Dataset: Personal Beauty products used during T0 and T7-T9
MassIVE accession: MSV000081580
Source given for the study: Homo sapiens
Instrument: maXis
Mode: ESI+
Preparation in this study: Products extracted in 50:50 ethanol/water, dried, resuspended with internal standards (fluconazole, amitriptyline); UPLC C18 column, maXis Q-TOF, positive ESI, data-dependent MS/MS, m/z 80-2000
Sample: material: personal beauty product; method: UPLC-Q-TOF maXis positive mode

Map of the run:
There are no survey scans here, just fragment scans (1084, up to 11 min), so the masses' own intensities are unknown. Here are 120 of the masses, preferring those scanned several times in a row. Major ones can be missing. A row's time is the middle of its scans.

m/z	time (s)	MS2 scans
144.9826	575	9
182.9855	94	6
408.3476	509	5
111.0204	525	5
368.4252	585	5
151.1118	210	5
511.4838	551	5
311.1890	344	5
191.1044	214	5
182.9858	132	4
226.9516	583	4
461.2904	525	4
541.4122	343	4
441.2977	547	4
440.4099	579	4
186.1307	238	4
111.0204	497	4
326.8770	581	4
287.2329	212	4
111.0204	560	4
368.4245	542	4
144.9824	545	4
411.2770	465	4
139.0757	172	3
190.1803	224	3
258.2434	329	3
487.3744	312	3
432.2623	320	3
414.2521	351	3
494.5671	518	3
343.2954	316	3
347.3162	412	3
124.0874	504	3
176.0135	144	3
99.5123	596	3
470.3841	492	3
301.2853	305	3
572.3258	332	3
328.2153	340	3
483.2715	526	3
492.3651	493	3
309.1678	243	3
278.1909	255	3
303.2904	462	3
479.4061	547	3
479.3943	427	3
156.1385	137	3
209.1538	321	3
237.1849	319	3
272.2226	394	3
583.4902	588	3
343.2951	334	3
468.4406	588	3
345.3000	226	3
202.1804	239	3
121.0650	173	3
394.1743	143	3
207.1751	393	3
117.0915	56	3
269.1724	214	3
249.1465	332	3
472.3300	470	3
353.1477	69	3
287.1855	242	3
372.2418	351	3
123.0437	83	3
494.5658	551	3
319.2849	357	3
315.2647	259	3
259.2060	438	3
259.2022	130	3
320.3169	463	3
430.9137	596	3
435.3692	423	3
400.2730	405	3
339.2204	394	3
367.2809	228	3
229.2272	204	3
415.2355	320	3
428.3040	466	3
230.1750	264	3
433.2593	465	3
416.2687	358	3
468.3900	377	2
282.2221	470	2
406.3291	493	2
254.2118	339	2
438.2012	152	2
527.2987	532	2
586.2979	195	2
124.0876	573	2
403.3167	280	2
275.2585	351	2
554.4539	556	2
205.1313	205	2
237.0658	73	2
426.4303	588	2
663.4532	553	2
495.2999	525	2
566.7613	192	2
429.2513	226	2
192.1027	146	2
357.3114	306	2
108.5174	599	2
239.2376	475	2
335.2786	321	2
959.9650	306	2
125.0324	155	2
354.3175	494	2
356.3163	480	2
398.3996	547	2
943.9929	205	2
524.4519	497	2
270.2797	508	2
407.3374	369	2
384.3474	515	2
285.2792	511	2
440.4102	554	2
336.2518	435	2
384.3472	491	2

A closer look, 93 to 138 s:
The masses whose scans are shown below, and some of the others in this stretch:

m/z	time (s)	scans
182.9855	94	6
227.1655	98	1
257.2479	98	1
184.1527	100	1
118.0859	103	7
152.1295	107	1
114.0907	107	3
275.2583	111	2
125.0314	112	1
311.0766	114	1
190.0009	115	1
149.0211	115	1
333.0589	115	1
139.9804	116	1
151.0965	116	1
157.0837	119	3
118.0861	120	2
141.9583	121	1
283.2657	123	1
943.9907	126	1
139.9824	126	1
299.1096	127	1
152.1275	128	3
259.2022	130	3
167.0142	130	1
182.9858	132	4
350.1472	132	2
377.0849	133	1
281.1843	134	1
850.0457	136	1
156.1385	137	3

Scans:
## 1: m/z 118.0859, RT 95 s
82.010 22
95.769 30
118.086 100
Ion formula probably C5H12NO2+. A better scan would help confirm this.

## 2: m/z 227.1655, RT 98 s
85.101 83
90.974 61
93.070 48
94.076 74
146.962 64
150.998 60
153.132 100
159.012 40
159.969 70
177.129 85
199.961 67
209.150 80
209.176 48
Ion formula C13H23O3+; adduct and structure open. A better scan would help confirm this. Much of the strong signal is not assigned to this ion.

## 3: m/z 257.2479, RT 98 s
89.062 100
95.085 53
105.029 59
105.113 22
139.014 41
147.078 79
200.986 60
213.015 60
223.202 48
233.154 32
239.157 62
Ion formula probably C16H33O2+. A better scan would help confirm this. Much of the strong signal is not assigned to this ion.

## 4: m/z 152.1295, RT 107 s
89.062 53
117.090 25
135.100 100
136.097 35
Ion formula probably C6H18NO3+. A better scan would help confirm this.

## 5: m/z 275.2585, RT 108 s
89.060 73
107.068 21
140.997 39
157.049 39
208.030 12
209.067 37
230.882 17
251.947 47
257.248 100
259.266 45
Ion formula probably C16H35O3+. Much of the strong signal is not assigned to this ion.

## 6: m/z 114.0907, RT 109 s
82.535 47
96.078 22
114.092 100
Ion formula C6H12NO+; adduct and structure open. A better scan would help confirm this.

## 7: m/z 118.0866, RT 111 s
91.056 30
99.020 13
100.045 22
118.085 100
Ion formula probably C5H12NO2+.

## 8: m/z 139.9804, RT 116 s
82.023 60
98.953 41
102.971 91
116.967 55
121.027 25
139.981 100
Reads as inorganic or metal-containing ion.

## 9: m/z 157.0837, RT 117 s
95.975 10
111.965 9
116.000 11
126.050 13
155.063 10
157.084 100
Ion formula probably C6H14NaO3+. This ion alone may not settle the call.

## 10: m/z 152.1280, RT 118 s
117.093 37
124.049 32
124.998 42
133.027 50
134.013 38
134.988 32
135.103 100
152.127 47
Ion formula C6H18NO3+; adduct and structure open. A better scan would help confirm this.

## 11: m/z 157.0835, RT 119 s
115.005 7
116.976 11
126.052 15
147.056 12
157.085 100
Ion formula probably C6H14NaO3+. This ion alone may not settle the call.

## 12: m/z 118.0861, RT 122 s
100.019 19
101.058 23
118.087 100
Ion formula C5H12NO2+; adduct and structure open. A better scan would help confirm this.

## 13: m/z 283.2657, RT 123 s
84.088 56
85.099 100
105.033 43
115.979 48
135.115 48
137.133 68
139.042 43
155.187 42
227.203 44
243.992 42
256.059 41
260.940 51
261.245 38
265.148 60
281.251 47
Ion formula probably C18H35O2+. A better scan would help confirm this. Much of the strong signal is not assigned to this ion.

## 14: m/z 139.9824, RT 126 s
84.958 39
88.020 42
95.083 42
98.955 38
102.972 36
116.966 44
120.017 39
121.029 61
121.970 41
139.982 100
Reads as inorganic or metal-containing ion. A better scan would help confirm this.

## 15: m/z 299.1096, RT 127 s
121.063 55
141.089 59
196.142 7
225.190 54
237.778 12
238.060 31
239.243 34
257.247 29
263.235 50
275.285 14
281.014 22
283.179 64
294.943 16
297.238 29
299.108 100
Ion formula C12H20NaO7+; adduct and structure open. This ion alone may not settle the call. Much of the strong signal is not assigned to this ion.

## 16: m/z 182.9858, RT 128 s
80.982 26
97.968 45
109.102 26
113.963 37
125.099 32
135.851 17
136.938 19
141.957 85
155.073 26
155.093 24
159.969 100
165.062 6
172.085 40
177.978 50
Reads as inorganic or metal-containing ion. A better scan would help confirm this.

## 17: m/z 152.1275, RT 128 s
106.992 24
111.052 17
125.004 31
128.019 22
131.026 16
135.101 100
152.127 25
Ion formula C6H18NO3+; adduct and structure open. A better scan would help confirm this.

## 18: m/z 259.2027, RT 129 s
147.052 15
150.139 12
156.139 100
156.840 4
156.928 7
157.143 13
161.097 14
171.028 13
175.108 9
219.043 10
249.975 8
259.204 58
Fragments with one fitting formula: 156.139 C9H18NO+. Candidate ion formulas, none certain: C13H27N2O3+, score 0.19. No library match.

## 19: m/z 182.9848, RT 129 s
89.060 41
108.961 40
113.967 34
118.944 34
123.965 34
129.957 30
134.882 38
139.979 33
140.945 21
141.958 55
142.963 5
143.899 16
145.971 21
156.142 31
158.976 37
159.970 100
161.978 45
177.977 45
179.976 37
Reads as inorganic or metal-containing ion. A better scan would help confirm this.

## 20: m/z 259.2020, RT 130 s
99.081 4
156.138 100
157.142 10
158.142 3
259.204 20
Candidate ion formulas, none certain: C13H27N2O3+, score 0.41. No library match.

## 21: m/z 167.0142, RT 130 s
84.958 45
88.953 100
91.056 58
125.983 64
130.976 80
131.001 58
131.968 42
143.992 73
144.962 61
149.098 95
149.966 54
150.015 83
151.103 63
Reads as calcium adduct ion (CaC5H7N2O2+). A better scan would help confirm this.

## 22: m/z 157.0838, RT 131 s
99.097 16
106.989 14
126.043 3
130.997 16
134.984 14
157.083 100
Ion formula probably C6H14NaO3+. This ion alone may not settle the call.

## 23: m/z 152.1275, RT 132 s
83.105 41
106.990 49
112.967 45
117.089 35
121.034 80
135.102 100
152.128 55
Ion formula probably C6H18NO3+. A better scan would help confirm this.

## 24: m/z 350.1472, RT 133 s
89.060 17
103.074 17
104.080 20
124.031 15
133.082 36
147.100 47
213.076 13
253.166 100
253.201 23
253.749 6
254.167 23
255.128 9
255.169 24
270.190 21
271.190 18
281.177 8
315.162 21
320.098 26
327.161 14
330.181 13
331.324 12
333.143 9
Losses from the precursor: SO3 to 270.190. Fragments with one fitting formula: 89.060 C4H9O2+. Possible markers: 89.060 (polyethylene glycol unit). Formula: undetermined. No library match.

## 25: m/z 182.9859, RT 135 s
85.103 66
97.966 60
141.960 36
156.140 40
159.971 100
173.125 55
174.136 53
Reads as inorganic or metal-containing ion. A better scan would help confirm this.

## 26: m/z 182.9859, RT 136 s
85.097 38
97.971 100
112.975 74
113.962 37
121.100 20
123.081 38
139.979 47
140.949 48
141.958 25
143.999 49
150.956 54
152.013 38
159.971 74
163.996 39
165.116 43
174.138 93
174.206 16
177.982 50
Reads as inorganic or metal-containing ion. A better scan would help confirm this.

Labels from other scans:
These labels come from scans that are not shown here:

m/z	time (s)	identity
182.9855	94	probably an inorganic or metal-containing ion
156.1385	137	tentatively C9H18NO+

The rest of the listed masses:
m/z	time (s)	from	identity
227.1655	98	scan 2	probably C13H23O3+ (the spectrum may be mixed)
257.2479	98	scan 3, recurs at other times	tentatively C16H33O2+ (the spectrum may be mixed) (perhaps background, or a peak's tail)
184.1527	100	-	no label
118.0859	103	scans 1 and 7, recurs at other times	tentatively C5H12NO2+ (perhaps background, or a peak's tail)
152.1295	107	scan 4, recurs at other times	tentatively C6H18NO3+ (perhaps background, or a peak's tail)
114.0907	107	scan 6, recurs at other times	probably C6H12NO+ (perhaps background, or a peak's tail)
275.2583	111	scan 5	tentatively C16H35O3+ (the spectrum may be mixed)
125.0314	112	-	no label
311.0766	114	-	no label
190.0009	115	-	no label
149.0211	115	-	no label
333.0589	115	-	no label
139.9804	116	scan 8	probably an inorganic or metal-containing ion
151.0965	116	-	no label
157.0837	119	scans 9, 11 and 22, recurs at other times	tentatively C6H14NaO3+ (perhaps background, or a peak's tail)
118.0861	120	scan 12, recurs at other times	probably C5H12NO2+ (perhaps background, or a peak's tail)
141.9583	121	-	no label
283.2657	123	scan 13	tentatively C18H35O2+ (the spectrum may be mixed)
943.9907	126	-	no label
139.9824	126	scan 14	probably an inorganic or metal-containing ion
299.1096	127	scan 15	probably C12H20NaO7+ (the spectrum may be mixed)
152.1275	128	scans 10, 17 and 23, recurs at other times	probably C6H18NO3+ (perhaps background, or a peak's tail)
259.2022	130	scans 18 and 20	no label
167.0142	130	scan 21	probably a calcium adduct ion
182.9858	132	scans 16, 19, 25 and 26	probably an inorganic or metal-containing ion
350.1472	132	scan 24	no label
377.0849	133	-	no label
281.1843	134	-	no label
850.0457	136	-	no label